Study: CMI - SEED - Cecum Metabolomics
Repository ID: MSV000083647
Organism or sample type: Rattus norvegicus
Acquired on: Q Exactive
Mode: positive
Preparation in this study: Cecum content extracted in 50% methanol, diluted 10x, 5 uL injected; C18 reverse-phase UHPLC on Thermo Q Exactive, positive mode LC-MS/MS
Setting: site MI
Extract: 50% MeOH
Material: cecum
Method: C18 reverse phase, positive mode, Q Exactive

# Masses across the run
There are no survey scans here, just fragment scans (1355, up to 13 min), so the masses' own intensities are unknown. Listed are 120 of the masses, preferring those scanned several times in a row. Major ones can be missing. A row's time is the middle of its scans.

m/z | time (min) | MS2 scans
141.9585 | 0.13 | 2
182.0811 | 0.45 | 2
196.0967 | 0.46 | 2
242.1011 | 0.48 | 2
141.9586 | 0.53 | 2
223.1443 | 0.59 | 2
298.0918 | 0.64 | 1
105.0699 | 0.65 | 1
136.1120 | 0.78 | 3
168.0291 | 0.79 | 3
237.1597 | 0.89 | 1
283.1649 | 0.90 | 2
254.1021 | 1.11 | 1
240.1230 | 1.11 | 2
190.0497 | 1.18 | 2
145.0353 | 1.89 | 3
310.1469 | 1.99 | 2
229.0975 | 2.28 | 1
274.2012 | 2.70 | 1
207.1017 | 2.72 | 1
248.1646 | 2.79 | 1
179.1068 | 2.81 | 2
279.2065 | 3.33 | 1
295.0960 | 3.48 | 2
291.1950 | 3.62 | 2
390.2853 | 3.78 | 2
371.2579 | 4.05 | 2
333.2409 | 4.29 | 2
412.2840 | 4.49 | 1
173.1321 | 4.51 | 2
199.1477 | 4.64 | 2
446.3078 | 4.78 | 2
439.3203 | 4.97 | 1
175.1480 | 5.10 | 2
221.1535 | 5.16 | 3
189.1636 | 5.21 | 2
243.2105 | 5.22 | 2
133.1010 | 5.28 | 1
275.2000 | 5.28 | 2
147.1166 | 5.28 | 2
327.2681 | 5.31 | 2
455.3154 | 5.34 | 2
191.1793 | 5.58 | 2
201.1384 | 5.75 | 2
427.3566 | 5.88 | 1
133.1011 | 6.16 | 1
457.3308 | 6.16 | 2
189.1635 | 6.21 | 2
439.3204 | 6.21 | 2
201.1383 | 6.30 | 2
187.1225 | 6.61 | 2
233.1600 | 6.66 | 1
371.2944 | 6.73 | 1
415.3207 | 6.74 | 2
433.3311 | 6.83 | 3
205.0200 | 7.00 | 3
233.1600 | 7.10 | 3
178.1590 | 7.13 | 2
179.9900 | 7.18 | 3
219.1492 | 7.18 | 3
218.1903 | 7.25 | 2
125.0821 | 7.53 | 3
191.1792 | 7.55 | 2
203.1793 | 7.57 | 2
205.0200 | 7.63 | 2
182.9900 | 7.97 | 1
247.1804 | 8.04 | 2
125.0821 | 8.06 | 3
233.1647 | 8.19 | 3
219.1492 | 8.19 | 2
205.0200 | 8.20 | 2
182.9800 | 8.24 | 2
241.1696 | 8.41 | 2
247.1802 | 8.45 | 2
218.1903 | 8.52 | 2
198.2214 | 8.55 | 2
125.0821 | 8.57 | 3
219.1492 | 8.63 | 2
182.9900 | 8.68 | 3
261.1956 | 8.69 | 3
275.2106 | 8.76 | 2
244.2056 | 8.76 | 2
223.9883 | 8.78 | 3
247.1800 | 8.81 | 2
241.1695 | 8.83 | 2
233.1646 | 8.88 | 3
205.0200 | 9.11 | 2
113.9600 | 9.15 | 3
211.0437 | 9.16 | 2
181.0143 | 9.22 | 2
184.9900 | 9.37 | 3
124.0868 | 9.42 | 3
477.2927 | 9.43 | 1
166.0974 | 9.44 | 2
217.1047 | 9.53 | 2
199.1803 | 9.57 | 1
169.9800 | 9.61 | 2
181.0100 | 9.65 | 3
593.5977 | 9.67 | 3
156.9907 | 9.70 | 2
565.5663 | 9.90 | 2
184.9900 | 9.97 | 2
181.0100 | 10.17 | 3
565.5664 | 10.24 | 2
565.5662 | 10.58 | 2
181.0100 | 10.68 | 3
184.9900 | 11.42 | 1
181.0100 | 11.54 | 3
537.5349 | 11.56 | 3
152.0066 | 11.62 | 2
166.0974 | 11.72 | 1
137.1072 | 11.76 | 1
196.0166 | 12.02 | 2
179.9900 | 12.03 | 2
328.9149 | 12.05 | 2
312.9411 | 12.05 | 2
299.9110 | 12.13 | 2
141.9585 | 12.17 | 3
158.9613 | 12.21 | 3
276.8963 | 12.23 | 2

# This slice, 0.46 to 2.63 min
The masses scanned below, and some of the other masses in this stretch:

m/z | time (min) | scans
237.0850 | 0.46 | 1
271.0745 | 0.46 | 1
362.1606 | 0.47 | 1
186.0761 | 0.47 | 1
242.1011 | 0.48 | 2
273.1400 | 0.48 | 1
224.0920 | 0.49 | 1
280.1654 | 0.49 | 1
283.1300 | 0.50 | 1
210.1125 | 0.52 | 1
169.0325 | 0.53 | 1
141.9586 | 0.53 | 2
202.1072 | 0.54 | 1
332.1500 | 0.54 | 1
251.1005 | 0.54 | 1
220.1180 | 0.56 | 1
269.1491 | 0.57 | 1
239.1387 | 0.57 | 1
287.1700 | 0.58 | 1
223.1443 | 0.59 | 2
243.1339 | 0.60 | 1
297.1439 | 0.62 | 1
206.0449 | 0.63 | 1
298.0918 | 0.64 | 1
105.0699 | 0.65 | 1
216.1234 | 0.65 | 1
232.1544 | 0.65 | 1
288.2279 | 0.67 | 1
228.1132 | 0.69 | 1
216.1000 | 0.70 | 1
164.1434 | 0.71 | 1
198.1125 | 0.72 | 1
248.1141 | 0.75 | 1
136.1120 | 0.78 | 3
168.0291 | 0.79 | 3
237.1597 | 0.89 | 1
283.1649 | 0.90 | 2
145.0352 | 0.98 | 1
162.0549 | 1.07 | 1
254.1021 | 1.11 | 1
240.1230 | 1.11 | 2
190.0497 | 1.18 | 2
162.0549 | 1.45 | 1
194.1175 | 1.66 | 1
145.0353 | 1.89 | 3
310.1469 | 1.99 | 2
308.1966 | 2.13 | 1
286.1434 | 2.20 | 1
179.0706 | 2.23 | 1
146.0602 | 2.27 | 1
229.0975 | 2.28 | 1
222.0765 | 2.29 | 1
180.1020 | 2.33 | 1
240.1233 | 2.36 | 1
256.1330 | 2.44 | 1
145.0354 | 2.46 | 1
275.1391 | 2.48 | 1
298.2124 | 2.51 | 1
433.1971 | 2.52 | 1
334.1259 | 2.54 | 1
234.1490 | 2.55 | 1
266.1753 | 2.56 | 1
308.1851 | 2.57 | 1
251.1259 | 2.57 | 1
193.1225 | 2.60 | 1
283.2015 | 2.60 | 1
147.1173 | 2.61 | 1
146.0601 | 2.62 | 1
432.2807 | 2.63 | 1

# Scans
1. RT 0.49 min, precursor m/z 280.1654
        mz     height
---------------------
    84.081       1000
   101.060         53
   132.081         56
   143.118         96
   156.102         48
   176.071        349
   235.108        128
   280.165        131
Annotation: The ion is C14H22N3O3+. Estimated probability 0.98.
Peak formulas, by exact mass:
m/z 84.081 C5H10N+
m/z 101.060 C5H9O2+
m/z 132.081 C9H10N+
m/z 143.118 C7H15N2O+
m/z 156.102 C8H14NO2+
m/z 176.071 C10H10NO2+
m/z 235.108 C12H15N2O3+
m/z 280.165 C14H22N3O3+ precursor

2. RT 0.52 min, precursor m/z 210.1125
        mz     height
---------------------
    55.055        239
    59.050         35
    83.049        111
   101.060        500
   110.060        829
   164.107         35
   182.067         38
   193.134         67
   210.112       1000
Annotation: The ion is C11H16NO3+. Estimated probability 0.99.
Peak formulas, by exact mass:
m/z 55.055 C4H7+
m/z 59.050 C3H7O+
m/z 83.049 C5H7O+
m/z 101.060 C5H9O2+
m/z 110.060 C6H8NO+
m/z 164.107 C10H14NO+
m/z 210.112 C11H16NO3+ precursor
Ranked candidates for C11H15NO3 [M+H]+:
5-(4-methyl-2-oxo-1-pyridinyl)pentanoic acid, Cc1ccn(CCCCC(=O)O)c(=O)c1 (0.06)
5-(3-methyl-2-oxo-1-pyridinyl)pentanoic acid, Cc1cccn(CCCCC(=O)O)c1=O (0.04)
other (0.90)

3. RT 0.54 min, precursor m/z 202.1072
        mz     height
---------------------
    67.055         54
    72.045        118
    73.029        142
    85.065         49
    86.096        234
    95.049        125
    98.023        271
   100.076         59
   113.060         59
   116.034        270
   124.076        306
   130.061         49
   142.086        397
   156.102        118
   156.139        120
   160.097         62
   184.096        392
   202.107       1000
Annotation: The ion is C9H16NO4+. Estimated probability 1.00. Likely class: Organooxygen compounds.
Peak formulas, by exact mass:
m/z 67.055 C5H7+
m/z 72.045 C3H6NO+
m/z 73.029 C3H5O2+
m/z 85.065 C5H9O+
m/z 86.096 C5H12N+
m/z 95.049 C6H7O+
m/z 98.023 C4H4NO2+
m/z 100.076 C5H10NO+
m/z 113.060 C6H9O2+
m/z 116.034 C4H6NO3+
m/z 124.076 C7H10NO+
m/z 142.086 C7H12NO2+
m/z 156.102 C8H14NO2+
m/z 160.097 C7H14NO3+
m/z 184.096 C9H14NO3+
m/z 202.107 C9H16NO4+ precursor

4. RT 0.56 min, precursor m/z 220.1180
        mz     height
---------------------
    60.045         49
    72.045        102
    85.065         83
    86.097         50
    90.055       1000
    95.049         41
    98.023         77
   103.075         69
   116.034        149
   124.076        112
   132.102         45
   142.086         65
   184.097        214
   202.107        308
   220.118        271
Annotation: [M+H]+, C9H17NO5, CC(C)(CO)C(O)C(=O)NCCC(=O)O, pantothenic acid [level 2].
Peak formulas, by exact mass:
m/z 72.045 C3H6NO+
m/z 85.065 C5H9O+
m/z 86.097 C5H12N+
m/z 90.055 C3H8NO2+
m/z 95.049 C6H7O+
m/z 98.023 C4H4NO2+
m/z 103.075 C5H11O2+ (*C(O)C(C)(C)CO)
m/z 116.034 C4H6NO3+ (*C(=O)NCCC(=O)O)
m/z 124.076 C7H10NO+
m/z 142.086 C7H12NO2+
m/z 184.097 C9H14NO3+
m/z 202.107 C9H16NO4+
m/z 220.118 C9H18NO5+ precursor

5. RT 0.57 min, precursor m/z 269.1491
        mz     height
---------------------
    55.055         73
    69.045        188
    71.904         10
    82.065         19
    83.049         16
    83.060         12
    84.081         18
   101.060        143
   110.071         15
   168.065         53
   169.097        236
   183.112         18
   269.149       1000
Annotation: Tentative composition C13H21N2O4+. This ion alone may not settle the call. Estimated probability 0.83.
Peak formulas, by exact mass:
m/z 55.055 C4H7+
m/z 69.045 C3H5N2+
m/z 82.065 C5H8N+
m/z 83.049 C5H7O+
m/z 83.060 C4H7N2+
m/z 84.081 C5H10N+
m/z 101.060 C5H9O2+
m/z 168.065 C8H10NO3+
m/z 169.097 C8H13N2O2+
m/z 183.112 C9H15N2O2+
m/z 269.149 C13H21N2O4+ precursor

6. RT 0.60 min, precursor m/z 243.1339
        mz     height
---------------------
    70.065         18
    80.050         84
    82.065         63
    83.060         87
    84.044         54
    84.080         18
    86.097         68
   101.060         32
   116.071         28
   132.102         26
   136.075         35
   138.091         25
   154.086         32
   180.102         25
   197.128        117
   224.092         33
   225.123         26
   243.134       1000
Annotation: The ion is C11H19N2O4+. Estimated probability 1.00. Likely class: Carboxylic acids and derivatives.
Peak formulas, by exact mass:
m/z 70.065 C4H8N+
m/z 80.050 C5H6N+
m/z 82.065 C5H8N+
m/z 83.060 C4H7N2+
m/z 84.044 C4H6NO+
m/z 84.080 C5H10N+
m/z 86.097 C5H12N+
m/z 101.060 C5H9O2+
m/z 116.071 C5H10NO2+
m/z 132.102 C6H14NO2+
m/z 136.075 C8H10NO+
m/z 138.091 C8H12NO+
m/z 154.086 C8H12NO2+
m/z 180.102 C10H14NO2+
m/z 197.128 C10H17N2O2+
m/z 225.123 C11H17N2O3+
m/z 243.134 C11H19N2O4+ precursor

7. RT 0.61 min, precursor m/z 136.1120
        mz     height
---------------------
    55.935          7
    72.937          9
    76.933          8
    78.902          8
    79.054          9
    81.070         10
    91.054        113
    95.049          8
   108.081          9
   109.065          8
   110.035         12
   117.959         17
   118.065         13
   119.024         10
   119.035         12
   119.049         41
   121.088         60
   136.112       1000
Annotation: The ion is C9H14N+. Estimated probability 1.00.
Peak formulas, by exact mass:
m/z 79.054 C6H7+
m/z 81.070 C6H9+
m/z 91.054 C7H7+
m/z 108.081 C7H10N+
m/z 121.088 C8H11N+•
m/z 136.112 C9H14N+ precursor

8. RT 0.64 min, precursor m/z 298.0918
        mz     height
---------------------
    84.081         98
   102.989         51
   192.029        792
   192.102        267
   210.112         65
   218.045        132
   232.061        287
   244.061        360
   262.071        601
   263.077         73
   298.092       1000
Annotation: C13H16NO7+; most likely C13H15NO7 as [M+H]+. No structure assigned. Estimated probability 0.85.
Peak formulas, by exact mass:
m/z 84.081 C5H10N+
m/z 192.029 C9H6NO4+
m/z 192.102 C11H14NO2+
m/z 210.112 C11H16NO3+
m/z 218.045 C11H8NO4+
m/z 232.061 C12H10NO4+
m/z 244.061 C13H10NO4+
m/z 262.071 C13H12NO5+
m/z 298.092 C13H16NO7+ precursor

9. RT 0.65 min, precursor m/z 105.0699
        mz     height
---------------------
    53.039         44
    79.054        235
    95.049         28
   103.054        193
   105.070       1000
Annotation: The ion is C8H9+. Estimated probability 1.00.
Peak formulas, by exact mass:
m/z 53.039 C4H5+
m/z 79.054 C6H7+
m/z 105.070 C8H9+ precursor

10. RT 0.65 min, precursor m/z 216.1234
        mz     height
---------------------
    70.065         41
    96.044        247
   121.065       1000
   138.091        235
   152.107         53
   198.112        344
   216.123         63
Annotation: C10H18NO4+; most likely C10H17NO4 as [M+H]+. No structure assigned. Estimated probability 0.86.
Peak formulas, by exact mass:
m/z 70.065 C4H8N+
m/z 96.044 C5H6NO+
m/z 121.065 C8H9O+
m/z 138.091 C8H12NO+
m/z 152.107 C9H14NO+
m/z 198.112 C10H16NO3+
m/z 216.123 C10H18NO4+ precursor

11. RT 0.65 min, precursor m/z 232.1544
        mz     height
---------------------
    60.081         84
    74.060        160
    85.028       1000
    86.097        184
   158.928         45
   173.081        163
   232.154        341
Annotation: acylcarnitine; CAR 4:0; C11H21NO4; [M+H]+.
Peak formulas, by exact mass:
m/z 60.081 C3H10N+
m/z 74.060 C3H8NO+
m/z 85.028 C4H5O2+
m/z 86.097 C5H12N+
m/z 173.081 C8H13O4+
m/z 232.154 C11H22NO4+ precursor

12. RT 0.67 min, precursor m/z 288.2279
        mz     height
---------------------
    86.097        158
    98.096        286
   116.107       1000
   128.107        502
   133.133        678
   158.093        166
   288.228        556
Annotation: C14H30N3O3+; most likely C14H29N3O3 as [M+H]+. No structure assigned. Estimated probability 0.95.
Peak formulas, by exact mass:
m/z 86.097 C5H12N+
m/z 98.096 C6H12N+
m/z 116.107 C6H14NO+
m/z 128.107 C7H14NO+
m/z 133.133 C6H17N2O+
m/z 158.093 C6H12N3O2+
m/z 288.228 C14H30N3O3+ precursor

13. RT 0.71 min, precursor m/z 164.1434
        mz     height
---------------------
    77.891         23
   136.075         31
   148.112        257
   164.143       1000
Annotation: C11H18N+; most likely C11H17N as [M+H]+. No structure assigned. Estimated probability 0.90.
Peak formulas, by exact mass:
m/z 148.112 C10H14N+
m/z 164.143 C11H18N+ precursor

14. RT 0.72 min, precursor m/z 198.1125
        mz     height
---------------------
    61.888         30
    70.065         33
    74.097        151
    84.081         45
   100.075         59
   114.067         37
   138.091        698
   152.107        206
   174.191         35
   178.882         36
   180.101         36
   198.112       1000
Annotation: Elutes with scan 10, and together they fit one molecule, C10H17NO4, as [M+H]+ there and [M+H-H2O]+ here. That would make the ion C10H16NO3+.
Peak formulas, by exact mass:
m/z 70.065 C4H8N+
m/z 74.097 C4H12N+
m/z 84.081 C5H10N+
m/z 100.075 C5H10NO+
m/z 138.091 C8H12NO+
m/z 152.107 C9H14NO+
m/z 180.101 C10H14NO2+
m/z 198.112 C10H16NO3+ precursor

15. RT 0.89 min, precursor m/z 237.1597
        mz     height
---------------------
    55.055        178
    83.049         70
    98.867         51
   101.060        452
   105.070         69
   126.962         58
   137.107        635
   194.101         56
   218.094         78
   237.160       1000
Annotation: The ion is C13H21N2O2+. Estimated probability 0.98.
Peak formulas, by exact mass:
m/z 55.055 C4H7+
m/z 83.049 C5H7O+
m/z 101.060 C5H9O2+
m/z 105.070 C8H9+
m/z 137.107 C8H13N2+
m/z 237.160 C13H21N2O2+ precursor

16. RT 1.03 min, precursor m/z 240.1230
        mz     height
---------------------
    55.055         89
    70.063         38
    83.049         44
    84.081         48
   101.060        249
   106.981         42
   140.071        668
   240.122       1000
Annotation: The ion is C12H18NO4+. Estimated probability 0.99.
Peak formulas, by exact mass:
m/z 55.055 C4H7+
m/z 83.049 C5H7O+
m/z 84.081 C5H10N+
m/z 101.060 C5H9O2+
m/z 140.071 C7H10NO2+
m/z 240.122 C12H18NO4+ precursor

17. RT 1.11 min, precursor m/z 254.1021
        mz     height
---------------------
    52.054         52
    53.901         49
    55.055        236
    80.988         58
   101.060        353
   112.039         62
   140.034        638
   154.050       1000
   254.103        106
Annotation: The ion is C12H16NO5+. Estimated probability 0.99.
Peak formulas, by exact mass:
m/z 55.055 C4H7+
m/z 101.060 C5H9O2+
m/z 112.039 C5H6NO2+
m/z 140.034 C6H6NO3+
m/z 154.050 C7H8NO3+
m/z 254.103 C12H16NO5+ precursor

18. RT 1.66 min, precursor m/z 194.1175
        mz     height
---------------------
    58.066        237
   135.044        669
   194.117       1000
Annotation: C11H16NO2+; most likely C11H15NO2 as [M+H]+. No structure assigned. Estimated probability 0.90.
Peak formulas, by exact mass:
m/z 58.066 C3H8N+
m/z 135.044 C8H7O2+
m/z 194.117 C11H16NO2+ precursor
Ranked candidates for C11H15NO2 [M+H]+:
1,3-Benzodioxolylbutanamine, CCC(N)Cc1ccc2c(c1)OCO2 (0.24)
3-[[ethyl(methyl)amino]methyl]benzoic acid, CCN(C)Cc1cccc(C(=O)O)c1 (0.05)
other (0.71)

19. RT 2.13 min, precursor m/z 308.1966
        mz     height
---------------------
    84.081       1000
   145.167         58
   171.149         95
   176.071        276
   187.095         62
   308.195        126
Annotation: C16H26N3O3+; most likely C16H25N3O3 as [M+H]+. No structure assigned. Estimated probability 0.80.
Peak formulas, by exact mass:
m/z 84.081 C5H10N+
m/z 171.149 C9H19N2O+
m/z 176.071 C10H10NO2+
m/z 308.195 C16H26N3O3+ precursor

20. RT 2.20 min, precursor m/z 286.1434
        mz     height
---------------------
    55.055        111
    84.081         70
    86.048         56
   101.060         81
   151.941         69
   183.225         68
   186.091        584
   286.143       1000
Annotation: The ion is C17H20NO3+. Estimated probability 1.00.
Peak formulas, by exact mass:
m/z 55.055 C4H7+
m/z 84.081 C5H10N+
m/z 101.060 C5H9O2+
m/z 186.091 C12H12NO+
m/z 286.143 C17H20NO3+ precursor

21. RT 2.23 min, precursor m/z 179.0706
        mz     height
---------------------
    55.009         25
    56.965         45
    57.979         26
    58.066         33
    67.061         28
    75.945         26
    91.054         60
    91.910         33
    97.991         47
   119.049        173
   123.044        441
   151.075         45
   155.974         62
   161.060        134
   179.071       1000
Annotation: C10H11O3+; most likely C10H10O3 as [M+H]+. No structure assigned. Estimated probability 0.91.
Peak formulas, by exact mass:
m/z 91.054 C7H7+
m/z 119.049 C8H7O+
m/z 123.044 C7H7O2+
m/z 151.075 C9H11O2+
m/z 161.060 C10H9O2+
m/z 179.071 C10H11O3+ precursor
Ranked candidates for C10H10O3 [M+H]+:
5,6-dihydroxy-2-methyl-2,3-dihydroinden-1-one, CC1Cc2cc(O)c(O)cc2C1=O (0.17)
3-(3,4-dihydroxyphenyl)-2-methylprop-2-enal, CC(C=O)=Cc1ccc(O)c(O)c1 (0.04)
6,7-dihydroxy-3,4-dihydro-2H-naphthalen-1-one, O=C1CCCc2cc(O)c(O)cc21 (0.03)
other (0.76)

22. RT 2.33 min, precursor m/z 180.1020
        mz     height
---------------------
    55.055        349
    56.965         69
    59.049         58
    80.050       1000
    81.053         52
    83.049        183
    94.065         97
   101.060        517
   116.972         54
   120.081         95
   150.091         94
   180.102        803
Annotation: The ion is C10H14NO2+. Estimated probability 1.00.
Peak formulas, by exact mass:
m/z 55.055 C4H7+
m/z 59.049 C3H7O+
m/z 80.050 C5H6N+
m/z 83.049 C5H7O+
m/z 94.065 C6H8N+
m/z 101.060 C5H9O2+
m/z 120.081 C8H10N+
m/z 150.091 C9H12NO+
m/z 180.102 C10H14NO2+ precursor
Ranked candidates for C10H14NO2 [M]+:
carboxybutylpyridinium, O=C(O)CCCC[n+]1ccccc1 (0.29)
other (0.71)

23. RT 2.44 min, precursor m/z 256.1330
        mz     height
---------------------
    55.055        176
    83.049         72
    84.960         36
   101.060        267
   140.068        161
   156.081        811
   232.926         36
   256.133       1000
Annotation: C16H18NO2+; most likely C16H18NO2 as [M]+. No structure assigned. Estimated probability 0.95.
Peak formulas, by exact mass:
m/z 55.055 C4H7+
m/z 83.049 C5H7O+
m/z 101.060 C5H9O2+
m/z 156.081 C11H10N+
m/z 256.133 C16H18NO2+ precursor
Ranked candidates for C16H18NO2 [M]+:
O=C(O)CCCC[n+]1ccc(-c2ccccc2)cc1 (in silico) (0.18)
O=C(O)CCCC[n+]1cccc(-c2ccccc2)c1 (in silico) (0.03)
other (0.79)

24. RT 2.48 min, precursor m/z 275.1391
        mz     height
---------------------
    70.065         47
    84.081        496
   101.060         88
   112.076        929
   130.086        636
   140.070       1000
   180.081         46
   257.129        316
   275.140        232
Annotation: C15H19N2O3+; most likely C15H18N2O3 as [M+H]+. No structure assigned. Estimated probability 0.96.
Peak formulas, by exact mass:
m/z 70.065 C4H8N+
m/z 84.081 C5H10N+
m/z 101.060 C5H9O2+
m/z 112.076 C6H10NO+
m/z 130.086 C6H12NO2+
m/z 140.070 C7H10NO2+
m/z 180.081 C13H10N+
m/z 257.129 C15H17N2O2+
m/z 275.140 C15H19N2O3+ precursor
Ranked candidates for C15H18N2O3 [M+H]+:
O=C(O)CCCCNCC(=O)c1c[nH]c2ccccc12 (in silico) (0.10)
other (0.90)

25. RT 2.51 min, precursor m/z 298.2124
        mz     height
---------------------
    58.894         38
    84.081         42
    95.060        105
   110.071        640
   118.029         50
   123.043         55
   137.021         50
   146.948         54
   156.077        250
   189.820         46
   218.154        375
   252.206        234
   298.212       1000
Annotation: C15H28N3O3+; most likely C15H27N3O3 as [M+H]+. No structure assigned. Estimated probability 0.73.
Peak formulas, by exact mass:
m/z 84.081 C5H10N+
m/z 95.060 C5H7N2+
m/z 110.071 C5H8N3+
m/z 118.029 C7H4NO+
m/z 123.043 C7H7O2+
m/z 156.077 C6H10N3O2+
m/z 218.154 C14H20NO+
m/z 252.206 C14H26N3O+
m/z 298.212 C15H28N3O3+ precursor

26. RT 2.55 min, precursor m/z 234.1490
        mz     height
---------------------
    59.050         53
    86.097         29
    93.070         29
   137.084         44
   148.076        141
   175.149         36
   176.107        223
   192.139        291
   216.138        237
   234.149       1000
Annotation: The ion is C14H20NO2+. Estimated probability 0.99.
Peak formulas, by exact mass:
m/z 59.050 C3H7O+
m/z 86.097 C5H12N+
m/z 93.070 C7H9+
m/z 137.084 C8H11NO+•
m/z 148.076 C9H10NO+
m/z 175.149 C13H19+
m/z 176.107 C11H14NO+
m/z 192.139 C12H18NO+
m/z 216.138 C14H18NO+
m/z 234.149 C14H20NO2+ precursor

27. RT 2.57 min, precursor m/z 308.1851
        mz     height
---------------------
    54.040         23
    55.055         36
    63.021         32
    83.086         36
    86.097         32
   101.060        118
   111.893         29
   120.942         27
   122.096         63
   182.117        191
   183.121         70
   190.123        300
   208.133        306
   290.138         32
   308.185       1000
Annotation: The ion is C17H26NO4+. Estimated probability 0.98.
Peak formulas, by exact mass:
m/z 55.055 C4H7+
m/z 83.086 C6H11+
m/z 86.097 C5H12N+
m/z 101.060 C5H9O2+
m/z 122.096 C8H12N+
m/z 182.117 C10H16NO2+
m/z 190.123 C12H16NO+
m/z 208.133 C12H18NO2+
m/z 308.185 C17H26NO4+ precursor

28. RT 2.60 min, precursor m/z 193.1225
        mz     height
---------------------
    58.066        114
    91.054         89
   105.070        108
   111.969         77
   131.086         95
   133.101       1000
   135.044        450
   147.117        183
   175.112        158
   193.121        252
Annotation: The ion is C12H17O2+. Estimated probability 1.00.
Peak formulas, by exact mass:
m/z 91.054 C7H7+
m/z 105.070 C8H9+
m/z 131.086 C10H11+
m/z 133.101 C10H13+
m/z 135.044 C8H7O2+
m/z 147.117 C11H15+
m/z 175.112 C12H15O+
m/z 193.121 C12H17O2+ precursor

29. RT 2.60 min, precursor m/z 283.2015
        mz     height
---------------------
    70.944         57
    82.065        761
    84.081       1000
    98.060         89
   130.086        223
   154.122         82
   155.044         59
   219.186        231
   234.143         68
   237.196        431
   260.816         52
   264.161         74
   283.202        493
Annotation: The ion is C15H27N2O3+. Estimated probability 0.96. Likely class: Carboxylic acids and derivatives.
Peak formulas, by exact mass:
m/z 82.065 C5H8N+
m/z 84.081 C5H10N+
m/z 98.060 C5H8NO+
m/z 130.086 C6H12NO2+
m/z 154.122 C9H16NO+
m/z 155.044 C6H7N2O3+
m/z 219.186 C14H23N2+
m/z 237.196 C14H25N2O+
m/z 283.202 C15H27N2O3+ precursor

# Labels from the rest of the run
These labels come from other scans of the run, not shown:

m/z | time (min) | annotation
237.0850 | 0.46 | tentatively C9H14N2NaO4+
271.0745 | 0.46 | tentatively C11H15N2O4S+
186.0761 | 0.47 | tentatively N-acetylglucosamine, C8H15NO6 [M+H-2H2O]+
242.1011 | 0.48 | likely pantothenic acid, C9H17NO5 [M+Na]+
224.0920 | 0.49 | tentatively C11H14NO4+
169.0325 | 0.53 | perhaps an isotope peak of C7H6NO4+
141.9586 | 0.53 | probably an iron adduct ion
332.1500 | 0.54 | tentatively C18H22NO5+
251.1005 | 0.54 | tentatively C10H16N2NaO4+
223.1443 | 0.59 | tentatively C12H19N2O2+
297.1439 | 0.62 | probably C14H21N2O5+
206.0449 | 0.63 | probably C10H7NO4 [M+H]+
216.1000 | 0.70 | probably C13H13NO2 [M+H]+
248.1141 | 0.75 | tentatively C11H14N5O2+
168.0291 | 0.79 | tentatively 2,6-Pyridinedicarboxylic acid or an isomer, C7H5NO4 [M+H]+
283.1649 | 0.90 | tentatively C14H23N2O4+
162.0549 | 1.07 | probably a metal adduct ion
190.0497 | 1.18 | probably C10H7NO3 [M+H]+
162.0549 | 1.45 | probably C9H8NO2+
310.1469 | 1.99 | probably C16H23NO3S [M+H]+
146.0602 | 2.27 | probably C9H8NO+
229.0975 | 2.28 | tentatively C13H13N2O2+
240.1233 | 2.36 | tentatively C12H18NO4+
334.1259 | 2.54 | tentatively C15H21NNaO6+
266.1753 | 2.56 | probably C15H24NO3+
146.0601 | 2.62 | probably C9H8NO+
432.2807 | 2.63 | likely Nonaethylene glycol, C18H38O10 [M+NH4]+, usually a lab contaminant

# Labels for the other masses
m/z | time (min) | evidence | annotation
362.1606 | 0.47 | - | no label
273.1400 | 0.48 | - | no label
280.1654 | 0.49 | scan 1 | C14H22N3O3+
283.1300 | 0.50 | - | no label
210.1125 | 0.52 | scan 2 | C11H16NO3+
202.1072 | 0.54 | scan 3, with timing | probably [M+H-H2O]+ of the molecule that gives 220.1180 (putatively pantothenic acid)
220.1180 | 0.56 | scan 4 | putatively pantothenic acid, C9H17NO5 [M+H]+
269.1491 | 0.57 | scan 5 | tentatively C13H21N2O4+
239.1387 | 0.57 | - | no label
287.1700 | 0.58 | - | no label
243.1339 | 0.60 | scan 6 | C11H19N2O4+
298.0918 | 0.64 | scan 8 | probably C13H15NO7 [M+H]+
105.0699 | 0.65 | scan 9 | C8H9+
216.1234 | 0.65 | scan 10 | probably C10H17NO4 [M+H]+
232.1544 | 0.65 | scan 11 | CAR 4:0, C11H21NO4 [M+H]+
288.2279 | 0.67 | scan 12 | probably C14H29N3O3 [M+H]+
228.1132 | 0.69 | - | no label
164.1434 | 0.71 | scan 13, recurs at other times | probably C11H17N [M+H]+ (perhaps background, or a peak's tail)
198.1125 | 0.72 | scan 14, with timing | probably [M+H-H2O]+ of the molecule that gives 216.1234 (C10H17NO4)
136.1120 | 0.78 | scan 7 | C9H14N+
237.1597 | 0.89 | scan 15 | C13H21N2O2+
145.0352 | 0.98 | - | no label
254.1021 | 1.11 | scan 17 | C12H16NO5+
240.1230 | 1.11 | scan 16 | C12H18NO4+
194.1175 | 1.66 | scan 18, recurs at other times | probably C11H15NO2 [M+H]+ (perhaps background, or a peak's tail)
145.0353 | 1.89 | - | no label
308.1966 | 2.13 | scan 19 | probably C16H25N3O3 [M+H]+
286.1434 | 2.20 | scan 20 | C17H20NO3+
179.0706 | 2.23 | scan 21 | probably C10H10O3 [M+H]+
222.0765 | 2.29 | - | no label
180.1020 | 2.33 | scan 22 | C10H14NO2+
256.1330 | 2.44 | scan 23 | probably C16H18NO2 [M]+
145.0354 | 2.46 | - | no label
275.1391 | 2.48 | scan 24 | probably C15H18N2O3 [M+H]+
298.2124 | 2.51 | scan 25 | probably C15H27N3O3 [M+H]+
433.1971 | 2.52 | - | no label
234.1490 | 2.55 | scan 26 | C14H20NO2+
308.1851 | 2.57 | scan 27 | C17H26NO4+
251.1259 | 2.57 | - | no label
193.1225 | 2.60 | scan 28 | C12H17O2+
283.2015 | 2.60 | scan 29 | C15H27N2O3+
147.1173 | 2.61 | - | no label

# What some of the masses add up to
- At 0.56 min, 2 masses probably come from one molecule, putatively pantothenic acid (C9H17NO5): 220.1180 [M+H]+ and 202.1072 [M+H-H2O]+.
- At 0.65 min, 2 masses probably come from one molecule, C10H17NO4: 216.1234 [M+H]+ and 198.1125 [M+H-H2O]+.